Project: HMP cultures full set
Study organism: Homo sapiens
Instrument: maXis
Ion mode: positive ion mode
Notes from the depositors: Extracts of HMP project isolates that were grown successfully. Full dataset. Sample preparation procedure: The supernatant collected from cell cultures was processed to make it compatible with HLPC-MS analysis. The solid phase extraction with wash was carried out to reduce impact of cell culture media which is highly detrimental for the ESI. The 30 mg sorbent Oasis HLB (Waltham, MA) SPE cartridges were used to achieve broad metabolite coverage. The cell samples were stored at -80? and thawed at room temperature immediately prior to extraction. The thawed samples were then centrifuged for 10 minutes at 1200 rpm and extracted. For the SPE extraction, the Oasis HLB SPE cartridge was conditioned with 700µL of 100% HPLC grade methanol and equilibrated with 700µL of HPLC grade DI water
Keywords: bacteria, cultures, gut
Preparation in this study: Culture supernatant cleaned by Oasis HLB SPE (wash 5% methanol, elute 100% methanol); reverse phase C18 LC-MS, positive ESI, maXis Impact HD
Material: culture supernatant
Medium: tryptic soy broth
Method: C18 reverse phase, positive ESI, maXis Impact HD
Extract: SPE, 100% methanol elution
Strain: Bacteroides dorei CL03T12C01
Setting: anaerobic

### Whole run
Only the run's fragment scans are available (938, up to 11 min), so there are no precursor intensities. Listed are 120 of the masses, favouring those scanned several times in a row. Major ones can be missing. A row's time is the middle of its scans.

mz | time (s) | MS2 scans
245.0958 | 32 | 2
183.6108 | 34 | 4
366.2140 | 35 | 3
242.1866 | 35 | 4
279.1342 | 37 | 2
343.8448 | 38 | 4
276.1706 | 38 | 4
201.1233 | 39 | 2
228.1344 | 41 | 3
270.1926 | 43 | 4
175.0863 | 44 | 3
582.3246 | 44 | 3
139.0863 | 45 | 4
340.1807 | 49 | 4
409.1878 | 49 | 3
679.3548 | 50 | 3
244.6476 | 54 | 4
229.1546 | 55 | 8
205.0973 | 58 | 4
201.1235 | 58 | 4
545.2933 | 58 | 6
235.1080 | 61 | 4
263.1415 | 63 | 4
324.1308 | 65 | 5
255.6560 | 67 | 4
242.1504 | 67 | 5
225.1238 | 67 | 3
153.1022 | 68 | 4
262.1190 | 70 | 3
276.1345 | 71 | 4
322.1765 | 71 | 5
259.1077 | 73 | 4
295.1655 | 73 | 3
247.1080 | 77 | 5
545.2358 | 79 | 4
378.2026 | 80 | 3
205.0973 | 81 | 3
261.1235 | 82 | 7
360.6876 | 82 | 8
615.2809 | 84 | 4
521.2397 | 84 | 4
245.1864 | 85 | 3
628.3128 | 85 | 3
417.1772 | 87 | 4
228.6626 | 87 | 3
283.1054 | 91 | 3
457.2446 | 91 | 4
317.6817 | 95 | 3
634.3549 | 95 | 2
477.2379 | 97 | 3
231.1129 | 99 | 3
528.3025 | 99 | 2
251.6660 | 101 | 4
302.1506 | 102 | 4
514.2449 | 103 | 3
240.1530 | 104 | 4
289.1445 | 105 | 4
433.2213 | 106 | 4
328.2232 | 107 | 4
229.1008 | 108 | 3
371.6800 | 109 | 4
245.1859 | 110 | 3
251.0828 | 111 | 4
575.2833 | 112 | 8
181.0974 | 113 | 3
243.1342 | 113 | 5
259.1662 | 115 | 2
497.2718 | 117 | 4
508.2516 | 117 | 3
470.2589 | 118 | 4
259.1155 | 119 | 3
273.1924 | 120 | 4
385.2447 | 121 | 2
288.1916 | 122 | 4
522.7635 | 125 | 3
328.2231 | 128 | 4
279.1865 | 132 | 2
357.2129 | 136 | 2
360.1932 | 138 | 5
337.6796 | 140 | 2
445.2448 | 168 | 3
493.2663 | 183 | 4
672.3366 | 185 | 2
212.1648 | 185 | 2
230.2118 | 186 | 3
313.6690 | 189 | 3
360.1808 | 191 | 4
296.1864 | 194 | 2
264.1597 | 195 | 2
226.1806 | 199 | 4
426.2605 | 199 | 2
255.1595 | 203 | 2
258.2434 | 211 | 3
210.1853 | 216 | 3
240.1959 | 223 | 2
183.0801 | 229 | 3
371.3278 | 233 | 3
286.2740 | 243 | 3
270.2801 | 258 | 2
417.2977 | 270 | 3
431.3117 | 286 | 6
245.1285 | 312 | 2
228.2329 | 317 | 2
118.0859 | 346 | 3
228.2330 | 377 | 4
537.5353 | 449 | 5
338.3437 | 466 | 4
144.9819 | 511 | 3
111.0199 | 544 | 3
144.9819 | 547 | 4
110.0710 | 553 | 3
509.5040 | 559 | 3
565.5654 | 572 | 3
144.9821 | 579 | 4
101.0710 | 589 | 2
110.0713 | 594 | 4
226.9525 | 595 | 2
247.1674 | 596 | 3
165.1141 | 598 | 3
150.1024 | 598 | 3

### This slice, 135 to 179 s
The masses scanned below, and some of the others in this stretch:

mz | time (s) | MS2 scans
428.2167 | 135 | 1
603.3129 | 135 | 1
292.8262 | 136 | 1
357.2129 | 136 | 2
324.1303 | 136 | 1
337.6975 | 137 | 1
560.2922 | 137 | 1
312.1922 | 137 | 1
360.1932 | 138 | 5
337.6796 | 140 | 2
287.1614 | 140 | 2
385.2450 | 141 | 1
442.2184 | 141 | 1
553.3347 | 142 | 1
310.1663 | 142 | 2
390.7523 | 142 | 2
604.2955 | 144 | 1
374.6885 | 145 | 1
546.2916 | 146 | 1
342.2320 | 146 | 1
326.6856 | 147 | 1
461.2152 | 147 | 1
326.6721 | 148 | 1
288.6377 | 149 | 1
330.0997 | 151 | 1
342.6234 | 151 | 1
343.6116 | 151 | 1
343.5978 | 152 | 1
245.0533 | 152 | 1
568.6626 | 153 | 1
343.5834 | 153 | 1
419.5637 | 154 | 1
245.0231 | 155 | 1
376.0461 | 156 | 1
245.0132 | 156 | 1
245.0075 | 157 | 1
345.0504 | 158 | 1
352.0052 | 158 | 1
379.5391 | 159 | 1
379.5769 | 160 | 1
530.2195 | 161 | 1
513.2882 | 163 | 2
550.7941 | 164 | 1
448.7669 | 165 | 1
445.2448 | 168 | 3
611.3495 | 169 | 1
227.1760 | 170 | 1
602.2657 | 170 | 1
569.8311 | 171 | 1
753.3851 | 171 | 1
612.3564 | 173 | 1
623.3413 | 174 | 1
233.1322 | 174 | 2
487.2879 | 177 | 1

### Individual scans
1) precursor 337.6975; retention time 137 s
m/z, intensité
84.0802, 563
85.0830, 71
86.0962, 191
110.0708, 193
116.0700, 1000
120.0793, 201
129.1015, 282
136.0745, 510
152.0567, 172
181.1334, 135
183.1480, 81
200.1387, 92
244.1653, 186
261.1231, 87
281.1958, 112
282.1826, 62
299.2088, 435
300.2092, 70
Low-mass fragments fit 116.0700 C5H10NO2+, 86.0962 C5H12N+, 84.0802 C5H10N+. Formula: undetermined. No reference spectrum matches.

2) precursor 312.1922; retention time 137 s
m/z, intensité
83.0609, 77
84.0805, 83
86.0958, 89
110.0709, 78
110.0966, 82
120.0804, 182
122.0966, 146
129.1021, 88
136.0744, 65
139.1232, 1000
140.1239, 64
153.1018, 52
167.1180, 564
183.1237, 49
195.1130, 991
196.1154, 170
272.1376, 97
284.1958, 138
Mass differences fit CO to 284.1958. Low-mass fragments fit 139.1232 C8H15N2+, 122.0966 C8H12N+, 120.0804 C8H10N+, 110.0966 C7H12N+, 86.0958 C5H12N+, 84.0805 C5H10N+, 83.0609 C4H7N2+. Candidate ion formulas, none certain: C15H26N3O4+, score 0.42. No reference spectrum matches.

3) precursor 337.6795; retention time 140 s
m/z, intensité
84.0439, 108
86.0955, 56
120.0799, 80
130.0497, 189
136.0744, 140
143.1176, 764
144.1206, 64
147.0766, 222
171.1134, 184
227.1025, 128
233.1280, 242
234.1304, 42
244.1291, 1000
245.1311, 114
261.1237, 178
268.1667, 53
Low-mass fragments fit 130.0497 C5H8NO3+, 86.0955 C5H12N+, 84.0439 C4H6NO+. Formula: undetermined. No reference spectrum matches.

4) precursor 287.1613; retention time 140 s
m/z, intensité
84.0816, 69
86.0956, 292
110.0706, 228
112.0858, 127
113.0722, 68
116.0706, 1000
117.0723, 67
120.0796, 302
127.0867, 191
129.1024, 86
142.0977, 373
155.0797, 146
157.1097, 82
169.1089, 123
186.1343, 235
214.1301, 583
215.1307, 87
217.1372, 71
Low-mass fragments fit 116.0706 C5H10NO2+, 86.0956 C5H12N+, 84.0816 C5H10N+. Formula: undetermined. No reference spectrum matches.

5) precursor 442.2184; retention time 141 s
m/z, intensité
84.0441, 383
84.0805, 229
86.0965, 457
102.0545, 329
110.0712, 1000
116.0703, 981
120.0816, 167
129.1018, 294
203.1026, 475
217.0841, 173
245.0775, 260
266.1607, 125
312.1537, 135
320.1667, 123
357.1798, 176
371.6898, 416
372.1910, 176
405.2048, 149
Low-mass fragments fit 120.0816 C8H10N+, 116.0703 C5H10NO2+, 102.0545 C4H8NO2+, 86.0965 C5H12N+, 84.0805 C5H10N+, 84.0441 C4H6NO+. Candidate ion formulas, none certain: C20H32N3O8+, score 0.10. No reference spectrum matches.

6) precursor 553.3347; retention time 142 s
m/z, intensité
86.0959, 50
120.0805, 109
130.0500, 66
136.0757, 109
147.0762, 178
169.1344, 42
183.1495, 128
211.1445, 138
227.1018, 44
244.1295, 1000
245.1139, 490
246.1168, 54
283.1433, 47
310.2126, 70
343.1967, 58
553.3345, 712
Tentatively CC(C)CC(N)C(=O)N1CCCC1C(=O)NC(C(=O)N1CCCC1C(=O)NC(CCC(N)=O)C(=O)O)C(C)C or a related isomer (C26H44N6O7, [M+H]+).
Peaks: 553.3345: C26H45N6O7+ precursor | 343.1967: C15H27N4O5+ | 310.2126: C16H28N3O3+ | 283.1433: C17H19N2O2+ | 244.1295: C10H18N3O4+ | 211.1445: C11H19N2O2+ | 183.1495: C10H19N2O+ | 169.1344: C9H17N2O+ | 147.0762: C5H11N2O3+ | 136.0757: C8H10NO+ | 130.0500: C5H8NO3+ | 120.0805: C8H10N+ | 86.0959: C5H12N+

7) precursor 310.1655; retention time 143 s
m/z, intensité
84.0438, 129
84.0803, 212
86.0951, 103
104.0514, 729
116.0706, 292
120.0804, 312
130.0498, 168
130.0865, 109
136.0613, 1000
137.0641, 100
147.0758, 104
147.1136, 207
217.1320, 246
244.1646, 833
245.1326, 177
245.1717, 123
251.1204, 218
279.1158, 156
Low-mass fragments fit 147.0758 C5H11N2O3+, 130.0865 C6H12NO2+, 130.0498 C5H8NO3+, 120.0804 C8H10N+, 116.0706 C5H10NO2+, 86.0951 C5H12N+, 84.0803 C5H10N+, 84.0438 C4H6NO+. Formula: undetermined. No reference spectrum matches.

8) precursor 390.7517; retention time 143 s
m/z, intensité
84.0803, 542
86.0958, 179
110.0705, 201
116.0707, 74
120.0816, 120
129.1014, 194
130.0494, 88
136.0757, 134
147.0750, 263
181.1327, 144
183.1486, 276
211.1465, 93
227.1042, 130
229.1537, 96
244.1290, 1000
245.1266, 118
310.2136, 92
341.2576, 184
Low-mass fragments fit 147.0750 C5H11N2O3+, 130.0494 C5H8NO3+, 120.0816 C8H10N+, 116.0707 C5H10NO2+, 86.0958 C5H12N+, 84.0803 C5H10N+. Formula: undetermined. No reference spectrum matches.

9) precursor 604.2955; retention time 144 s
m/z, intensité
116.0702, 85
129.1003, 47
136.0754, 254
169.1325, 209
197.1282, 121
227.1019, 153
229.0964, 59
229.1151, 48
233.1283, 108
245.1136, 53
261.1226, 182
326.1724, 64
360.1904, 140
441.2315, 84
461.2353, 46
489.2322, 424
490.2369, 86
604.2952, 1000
[M+H]+ of C29H41N5O9; probably beta-casochemotide-1, CC(C)C(NC(=O)C1CCCN1C(=O)C(N)Cc1ccc(O)cc1)C(=O)NC(CCC(=O)O)C(=O)N1CCCC1C(=O)O or a near isomer.
Peaks: 604.2952: C29H42N5O9+ precursor | 489.2322: C24H33N4O7+ | 441.2315: C20H33N4O7+ | 360.1904: C19H26N3O4+ | 261.1226: C14H17N2O3+ | 245.1136: C10H17N2O5+ | 233.1283: C13H17N2O2+ | 229.1151: C5H17N4O6+ | 229.0964: C13H13N2O2+ | 227.1019: C10H15N2O4+ | 197.1282: C10H17N2O2+ | 169.1325: C9H17N2O+ | 136.0754: C8H10NO+ | 116.0702: C5H10NO2+

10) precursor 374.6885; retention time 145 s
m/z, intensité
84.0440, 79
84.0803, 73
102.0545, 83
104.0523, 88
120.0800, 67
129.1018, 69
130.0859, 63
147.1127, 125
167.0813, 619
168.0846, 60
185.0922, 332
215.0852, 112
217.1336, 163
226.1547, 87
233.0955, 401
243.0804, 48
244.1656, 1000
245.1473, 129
Low-mass fragments fit 120.0800 C8H10N+, 102.0545 C4H8NO2+, 84.0803 C5H10N+, 84.0440 C4H6NO+. Formula: undetermined. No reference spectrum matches.

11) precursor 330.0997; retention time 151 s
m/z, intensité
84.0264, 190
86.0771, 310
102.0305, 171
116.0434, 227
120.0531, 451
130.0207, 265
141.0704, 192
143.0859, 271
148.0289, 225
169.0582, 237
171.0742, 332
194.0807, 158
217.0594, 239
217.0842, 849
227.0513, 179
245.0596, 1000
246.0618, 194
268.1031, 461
Low-mass fragments fit 143.0859 C11H11+, 141.0704 C11H9+. Formula: undetermined. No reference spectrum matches.

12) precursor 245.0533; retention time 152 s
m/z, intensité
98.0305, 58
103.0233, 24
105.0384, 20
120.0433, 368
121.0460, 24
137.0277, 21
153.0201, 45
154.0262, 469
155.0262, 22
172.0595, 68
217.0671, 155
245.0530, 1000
Ion formula probably C10H10N2NaO4+.
Peaks: 245.0530: C10H10N2NaO4+ precursor | 154.0262: C8H5NNaO+ | 120.0433: C7H6NO+

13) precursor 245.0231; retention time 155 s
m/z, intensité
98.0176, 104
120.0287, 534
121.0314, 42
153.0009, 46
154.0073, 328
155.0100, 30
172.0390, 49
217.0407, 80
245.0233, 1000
Candidate ion formulas, none certain: C8H9N2O5S+, score 0.41. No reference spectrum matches.

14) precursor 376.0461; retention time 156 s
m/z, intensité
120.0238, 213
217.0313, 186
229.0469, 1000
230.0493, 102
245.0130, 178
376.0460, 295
Candidate ion formulas, none certain: C15H15NNaO7S+, score 0.18. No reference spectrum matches.

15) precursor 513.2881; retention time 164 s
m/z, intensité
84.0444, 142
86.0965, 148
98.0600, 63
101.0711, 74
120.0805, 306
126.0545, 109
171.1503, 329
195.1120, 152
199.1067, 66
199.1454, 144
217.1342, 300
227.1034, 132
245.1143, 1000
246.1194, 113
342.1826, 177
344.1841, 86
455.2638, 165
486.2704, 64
Low-mass fragments fit 120.0805 C8H10N+, 101.0711 C4H9N2O+, 86.0965 C5H12N+, 84.0444 C4H6NO+. Formula: undetermined. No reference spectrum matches.

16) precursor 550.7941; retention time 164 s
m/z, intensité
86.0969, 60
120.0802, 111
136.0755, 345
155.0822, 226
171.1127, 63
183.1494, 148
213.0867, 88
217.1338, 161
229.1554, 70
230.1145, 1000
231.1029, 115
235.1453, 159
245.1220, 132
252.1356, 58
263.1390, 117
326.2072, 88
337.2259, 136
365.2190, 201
Low-mass fragments fit 120.0802 C8H10N+, 86.0969 C5H12N+. Formula: undetermined. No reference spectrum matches.

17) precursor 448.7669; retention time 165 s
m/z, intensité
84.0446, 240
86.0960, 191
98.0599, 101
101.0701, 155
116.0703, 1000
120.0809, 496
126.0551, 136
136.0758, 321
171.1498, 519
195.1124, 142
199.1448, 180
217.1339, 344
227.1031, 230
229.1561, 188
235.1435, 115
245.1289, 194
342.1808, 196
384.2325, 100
Low-mass fragments fit 171.1498 C9H19N2O+, 120.0809 C8H10N+, 116.0703 C5H10NO2+, 101.0701 C4H9N2O+, 86.0960 C5H12N+, 84.0446 C4H6NO+. Formula: undetermined. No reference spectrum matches.

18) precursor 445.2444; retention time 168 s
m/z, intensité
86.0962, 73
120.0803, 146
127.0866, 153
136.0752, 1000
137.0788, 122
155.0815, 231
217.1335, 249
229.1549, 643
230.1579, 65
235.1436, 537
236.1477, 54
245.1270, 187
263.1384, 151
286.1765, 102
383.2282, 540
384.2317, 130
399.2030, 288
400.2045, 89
Mass differences fit C2H6O to 399.2030. Low-mass fragments fit 120.0803 C8H10N+, 86.0962 C5H12N+. Formula: undetermined. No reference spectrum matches.

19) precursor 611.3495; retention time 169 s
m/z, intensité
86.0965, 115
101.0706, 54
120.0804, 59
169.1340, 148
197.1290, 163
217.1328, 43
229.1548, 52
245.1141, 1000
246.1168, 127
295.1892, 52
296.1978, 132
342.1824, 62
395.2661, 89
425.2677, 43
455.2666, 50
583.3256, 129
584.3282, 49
Low-mass fragments fit 169.1340 C9H17N2O+, 120.0804 C8H10N+, 101.0706 C4H9N2O+, 86.0965 C5H12N+. Formula: undetermined. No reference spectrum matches.

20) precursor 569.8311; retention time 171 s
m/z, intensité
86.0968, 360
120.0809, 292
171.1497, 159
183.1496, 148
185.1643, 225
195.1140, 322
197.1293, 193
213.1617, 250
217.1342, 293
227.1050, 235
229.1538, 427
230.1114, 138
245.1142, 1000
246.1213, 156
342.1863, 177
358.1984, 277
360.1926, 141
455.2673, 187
Low-mass fragments fit 171.1497 C9H19N2O+, 120.0809 C8H10N+, 86.0968 C5H12N+. Formula: undetermined. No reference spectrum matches.

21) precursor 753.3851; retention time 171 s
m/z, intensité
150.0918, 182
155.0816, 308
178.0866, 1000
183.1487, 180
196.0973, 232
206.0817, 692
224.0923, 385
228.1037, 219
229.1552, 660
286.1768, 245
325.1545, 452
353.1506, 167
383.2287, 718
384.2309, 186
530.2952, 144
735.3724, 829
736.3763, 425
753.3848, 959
Mass differences fit H2O to 735.3724. Low-mass fragments fit 150.0918 C9H12NO+. Candidate ion formulas, none certain: C34H61N2O14S+, score 0.14. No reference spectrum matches.

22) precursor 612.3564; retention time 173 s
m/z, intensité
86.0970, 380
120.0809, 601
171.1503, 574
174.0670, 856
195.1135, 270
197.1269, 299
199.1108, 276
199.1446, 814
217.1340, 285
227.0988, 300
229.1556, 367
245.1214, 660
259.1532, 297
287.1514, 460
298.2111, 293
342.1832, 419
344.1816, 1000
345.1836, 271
Low-mass fragments fit 120.0809 C8H10N+, 86.0970 C5H12N+. Formula: undetermined. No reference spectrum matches.

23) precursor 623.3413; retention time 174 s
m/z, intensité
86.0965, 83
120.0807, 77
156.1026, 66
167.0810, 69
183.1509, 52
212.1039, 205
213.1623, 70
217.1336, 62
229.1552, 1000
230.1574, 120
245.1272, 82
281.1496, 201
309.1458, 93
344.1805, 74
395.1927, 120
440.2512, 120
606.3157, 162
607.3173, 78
C29H47N6O9+; most likely C29H46N6O9 as [M+H]+. No structure assigned.
Peaks: 606.3157: C29H44N5O9+ | 395.1927: C18H27N4O6+ | 344.1805: C15H26N3O6+ | 245.1272: C14H17N2O2+ | 229.1552: C11H21N2O3+ | 217.1336: C13H17N2O+ | 213.1623: C16H21+ | 167.0810: C8H11N2O2+ | 156.1026: C8H14NO2+ | 120.0807: C8H10N+ | 86.0965: C5H12N+

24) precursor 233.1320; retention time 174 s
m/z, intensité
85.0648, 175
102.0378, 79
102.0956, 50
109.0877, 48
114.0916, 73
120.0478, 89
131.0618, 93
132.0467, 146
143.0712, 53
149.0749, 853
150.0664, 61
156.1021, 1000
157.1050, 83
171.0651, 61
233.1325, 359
C10H21N2O2S+; most likely C10H20N2O2S as [M+H]+. No structure assigned.
Ranked candidates for C10H20N2O2S [M+H]+: CC(C)CC(=O)NCCC(=O)NCCS (in silico) 0.13 | other 0.87
Peaks: 233.1325: C10H21N2O2S+ precursor | 156.1021: C8H14NO2+ | 149.0749: C5H13N2OS+ | 132.0467: C5H10NOS+ | 120.0478: C4H10NOS+ | 114.0916: C6H12NO+ | 102.0378: C4H8NS+ | 85.0648: C5H9O+

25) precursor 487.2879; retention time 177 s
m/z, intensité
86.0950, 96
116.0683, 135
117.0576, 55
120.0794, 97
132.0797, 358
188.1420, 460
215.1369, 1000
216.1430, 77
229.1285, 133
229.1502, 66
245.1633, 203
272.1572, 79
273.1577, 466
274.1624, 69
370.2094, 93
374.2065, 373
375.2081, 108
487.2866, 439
C26H39N4O5+; most likely C26H38N4O5 as [M+H]+. No structure assigned.
Peaks: 487.2866: C26H39N4O5+ precursor | 374.2065: C20H28N3O4+ | 370.2094: C21H28N3O3+ | 273.1577: C16H21N2O2+ | 245.1633: C15H21N2O+ | 229.1285: C9H17N4O3+ | 215.1369: C10H19N2O3+ | 188.1420: C13H18N+ | 132.0797: C9H10N+ | 120.0794: C8H10N+ | 86.0950: C5H12N+

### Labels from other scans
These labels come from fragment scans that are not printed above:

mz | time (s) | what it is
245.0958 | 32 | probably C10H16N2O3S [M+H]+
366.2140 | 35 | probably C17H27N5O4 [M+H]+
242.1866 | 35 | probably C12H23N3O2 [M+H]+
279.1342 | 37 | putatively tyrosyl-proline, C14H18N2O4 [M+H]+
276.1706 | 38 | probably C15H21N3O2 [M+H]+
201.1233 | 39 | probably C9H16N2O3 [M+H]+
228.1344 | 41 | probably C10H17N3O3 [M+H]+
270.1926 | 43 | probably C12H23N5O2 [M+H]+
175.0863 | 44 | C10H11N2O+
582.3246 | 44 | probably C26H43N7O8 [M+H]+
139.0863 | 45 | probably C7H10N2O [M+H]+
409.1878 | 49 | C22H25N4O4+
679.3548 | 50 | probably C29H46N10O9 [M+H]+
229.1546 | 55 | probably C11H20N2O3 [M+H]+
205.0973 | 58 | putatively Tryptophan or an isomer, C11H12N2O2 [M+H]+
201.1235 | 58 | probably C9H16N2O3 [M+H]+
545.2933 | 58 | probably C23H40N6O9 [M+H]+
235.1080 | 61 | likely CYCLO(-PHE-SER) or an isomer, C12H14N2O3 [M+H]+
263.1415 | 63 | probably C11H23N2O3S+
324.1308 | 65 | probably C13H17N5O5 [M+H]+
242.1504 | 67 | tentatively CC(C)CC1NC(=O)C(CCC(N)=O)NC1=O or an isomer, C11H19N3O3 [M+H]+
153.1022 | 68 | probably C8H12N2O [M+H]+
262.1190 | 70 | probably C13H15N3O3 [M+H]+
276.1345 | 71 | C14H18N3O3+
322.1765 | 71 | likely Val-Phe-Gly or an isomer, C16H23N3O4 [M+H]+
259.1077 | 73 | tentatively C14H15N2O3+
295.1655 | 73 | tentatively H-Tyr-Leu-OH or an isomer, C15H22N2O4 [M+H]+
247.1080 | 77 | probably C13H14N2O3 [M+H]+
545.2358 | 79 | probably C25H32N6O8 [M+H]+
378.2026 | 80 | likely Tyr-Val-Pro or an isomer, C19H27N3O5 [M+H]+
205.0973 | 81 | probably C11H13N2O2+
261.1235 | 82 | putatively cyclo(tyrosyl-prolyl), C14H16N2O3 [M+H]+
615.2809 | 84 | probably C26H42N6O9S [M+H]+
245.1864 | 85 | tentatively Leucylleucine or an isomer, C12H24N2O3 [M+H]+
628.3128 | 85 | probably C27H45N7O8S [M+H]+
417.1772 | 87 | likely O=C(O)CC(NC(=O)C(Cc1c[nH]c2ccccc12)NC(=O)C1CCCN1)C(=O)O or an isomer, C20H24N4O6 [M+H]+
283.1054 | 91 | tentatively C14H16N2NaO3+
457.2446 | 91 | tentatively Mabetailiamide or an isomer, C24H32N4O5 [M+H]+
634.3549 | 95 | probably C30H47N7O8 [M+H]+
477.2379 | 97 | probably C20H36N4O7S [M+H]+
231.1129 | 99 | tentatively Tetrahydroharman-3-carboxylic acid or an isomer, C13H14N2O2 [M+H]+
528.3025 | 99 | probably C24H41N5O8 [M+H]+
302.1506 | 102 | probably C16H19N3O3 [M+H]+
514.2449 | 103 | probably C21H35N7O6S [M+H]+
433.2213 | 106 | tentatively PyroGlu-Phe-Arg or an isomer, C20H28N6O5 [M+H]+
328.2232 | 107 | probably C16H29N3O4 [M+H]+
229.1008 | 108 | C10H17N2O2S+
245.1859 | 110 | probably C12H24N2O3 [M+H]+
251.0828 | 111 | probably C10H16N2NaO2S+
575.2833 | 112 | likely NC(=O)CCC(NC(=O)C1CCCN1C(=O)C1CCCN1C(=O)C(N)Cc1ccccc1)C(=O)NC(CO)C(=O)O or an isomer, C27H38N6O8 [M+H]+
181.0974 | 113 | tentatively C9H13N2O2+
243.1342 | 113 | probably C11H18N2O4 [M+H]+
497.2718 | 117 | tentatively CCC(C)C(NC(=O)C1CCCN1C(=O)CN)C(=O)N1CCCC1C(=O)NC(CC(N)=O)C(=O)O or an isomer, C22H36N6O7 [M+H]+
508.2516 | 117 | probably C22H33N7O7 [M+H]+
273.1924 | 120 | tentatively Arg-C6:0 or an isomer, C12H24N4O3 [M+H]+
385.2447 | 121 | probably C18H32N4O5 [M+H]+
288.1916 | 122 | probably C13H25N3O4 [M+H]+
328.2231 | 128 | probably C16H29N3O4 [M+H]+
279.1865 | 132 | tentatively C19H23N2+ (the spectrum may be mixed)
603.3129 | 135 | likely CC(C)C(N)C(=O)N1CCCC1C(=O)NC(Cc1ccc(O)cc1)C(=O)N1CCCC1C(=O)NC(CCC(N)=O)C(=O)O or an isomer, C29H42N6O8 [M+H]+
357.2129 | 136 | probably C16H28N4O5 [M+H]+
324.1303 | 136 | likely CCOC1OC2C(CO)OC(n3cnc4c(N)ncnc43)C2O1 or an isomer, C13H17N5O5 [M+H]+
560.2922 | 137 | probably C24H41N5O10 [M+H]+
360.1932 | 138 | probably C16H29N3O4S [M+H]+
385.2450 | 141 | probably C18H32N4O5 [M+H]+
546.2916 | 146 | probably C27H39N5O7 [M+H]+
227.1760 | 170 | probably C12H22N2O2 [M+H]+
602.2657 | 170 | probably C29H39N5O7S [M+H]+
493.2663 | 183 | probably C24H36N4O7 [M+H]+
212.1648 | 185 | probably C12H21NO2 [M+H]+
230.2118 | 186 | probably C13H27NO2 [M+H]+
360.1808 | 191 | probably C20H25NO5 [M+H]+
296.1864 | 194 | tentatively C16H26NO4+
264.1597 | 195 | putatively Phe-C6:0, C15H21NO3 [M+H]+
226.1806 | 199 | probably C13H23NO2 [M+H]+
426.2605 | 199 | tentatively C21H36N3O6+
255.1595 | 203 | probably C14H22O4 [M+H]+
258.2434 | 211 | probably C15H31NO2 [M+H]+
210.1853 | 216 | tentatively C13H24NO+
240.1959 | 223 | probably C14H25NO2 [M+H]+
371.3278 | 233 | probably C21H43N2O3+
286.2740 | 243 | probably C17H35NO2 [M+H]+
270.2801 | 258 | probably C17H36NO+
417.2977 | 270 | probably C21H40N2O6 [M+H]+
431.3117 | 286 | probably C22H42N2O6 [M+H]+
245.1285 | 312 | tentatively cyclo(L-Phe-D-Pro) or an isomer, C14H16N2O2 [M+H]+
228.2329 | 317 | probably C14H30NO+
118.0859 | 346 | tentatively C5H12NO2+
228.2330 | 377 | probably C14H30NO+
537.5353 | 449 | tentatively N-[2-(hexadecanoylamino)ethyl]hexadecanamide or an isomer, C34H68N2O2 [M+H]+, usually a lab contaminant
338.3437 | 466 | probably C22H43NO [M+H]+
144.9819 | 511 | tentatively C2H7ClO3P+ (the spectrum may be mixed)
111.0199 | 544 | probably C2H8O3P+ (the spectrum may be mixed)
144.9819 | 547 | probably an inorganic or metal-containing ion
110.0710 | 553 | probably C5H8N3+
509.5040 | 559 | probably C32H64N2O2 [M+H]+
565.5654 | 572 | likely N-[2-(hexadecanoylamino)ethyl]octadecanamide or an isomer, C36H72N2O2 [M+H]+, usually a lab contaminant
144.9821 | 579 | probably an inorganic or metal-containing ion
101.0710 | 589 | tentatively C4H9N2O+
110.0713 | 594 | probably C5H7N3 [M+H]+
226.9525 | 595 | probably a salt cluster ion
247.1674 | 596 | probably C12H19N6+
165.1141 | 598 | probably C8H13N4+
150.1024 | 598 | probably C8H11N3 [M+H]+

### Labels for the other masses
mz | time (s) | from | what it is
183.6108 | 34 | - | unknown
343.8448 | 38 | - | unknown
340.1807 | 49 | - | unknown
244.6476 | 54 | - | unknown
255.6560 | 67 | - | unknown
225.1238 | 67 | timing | probably [M+H-NH3]+ of the molecule that gives 242.1504 (tentatively CC(C)CC1NC(=O)C(CCC(N)=O)NC1=O or an isomer)
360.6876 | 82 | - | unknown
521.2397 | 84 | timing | probably [2M+H]+ of the molecule that gives 261.1235 (putatively cyclo(tyrosyl-prolyl))
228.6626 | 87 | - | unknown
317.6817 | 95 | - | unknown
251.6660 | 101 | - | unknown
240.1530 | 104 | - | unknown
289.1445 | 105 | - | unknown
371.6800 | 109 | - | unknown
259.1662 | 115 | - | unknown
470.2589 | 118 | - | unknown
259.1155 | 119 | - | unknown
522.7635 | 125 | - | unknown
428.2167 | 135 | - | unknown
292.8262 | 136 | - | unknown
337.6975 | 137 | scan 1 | unknown
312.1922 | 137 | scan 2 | unknown
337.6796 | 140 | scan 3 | unknown
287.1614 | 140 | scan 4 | unknown
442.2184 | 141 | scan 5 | unknown
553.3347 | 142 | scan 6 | tentatively CC(C)CC(N)C(=O)N1CCCC1C(=O)NC(C(=O)N1CCCC1C(=O)NC(CCC(N)=O)C(=O)O)C(C)C or an isomer, C26H44N6O7 [M+H]+
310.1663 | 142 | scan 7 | unknown
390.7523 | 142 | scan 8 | unknown
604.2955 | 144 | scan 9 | likely beta-casochemotide-1 or an isomer, C29H41N5O9 [M+H]+
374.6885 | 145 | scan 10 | unknown
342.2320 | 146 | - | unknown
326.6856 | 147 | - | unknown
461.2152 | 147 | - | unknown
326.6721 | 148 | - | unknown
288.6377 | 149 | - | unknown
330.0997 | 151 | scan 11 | unknown
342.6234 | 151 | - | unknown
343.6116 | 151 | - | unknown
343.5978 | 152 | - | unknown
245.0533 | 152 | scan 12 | tentatively C10H10N2NaO4+
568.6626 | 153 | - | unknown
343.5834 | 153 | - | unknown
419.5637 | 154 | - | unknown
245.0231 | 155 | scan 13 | unknown
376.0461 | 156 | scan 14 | unknown
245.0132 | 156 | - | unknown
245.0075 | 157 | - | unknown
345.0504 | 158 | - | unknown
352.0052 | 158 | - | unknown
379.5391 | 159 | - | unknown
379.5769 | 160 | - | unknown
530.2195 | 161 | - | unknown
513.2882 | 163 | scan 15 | unknown
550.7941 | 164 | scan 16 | unknown
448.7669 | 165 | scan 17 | unknown
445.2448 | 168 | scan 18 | unknown
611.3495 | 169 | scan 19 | unknown
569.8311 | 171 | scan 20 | unknown
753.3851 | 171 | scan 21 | unknown
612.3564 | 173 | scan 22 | unknown
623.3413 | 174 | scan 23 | probably C29H46N6O9 [M+H]+
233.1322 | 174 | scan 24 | probably C10H20N2O2S [M+H]+
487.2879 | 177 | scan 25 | probably C26H38N4O5 [M+H]+
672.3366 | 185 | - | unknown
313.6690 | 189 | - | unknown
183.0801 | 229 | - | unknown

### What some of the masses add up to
- At 67 s, 2 masses probably come from one molecule, tentatively CC(C)CC1NC(=O)C(CCC(N)=O)NC1=O or an isomer (C11H19N3O3): 242.1504 [M+H]+ and 225.1238 [M+H-NH3]+.
- At 82 s, 2 masses probably come from one molecule, putatively cyclo(tyrosyl-prolyl) (C14H16N2O3): 261.1235 [M+H]+ and 521.2397 [2M+H]+.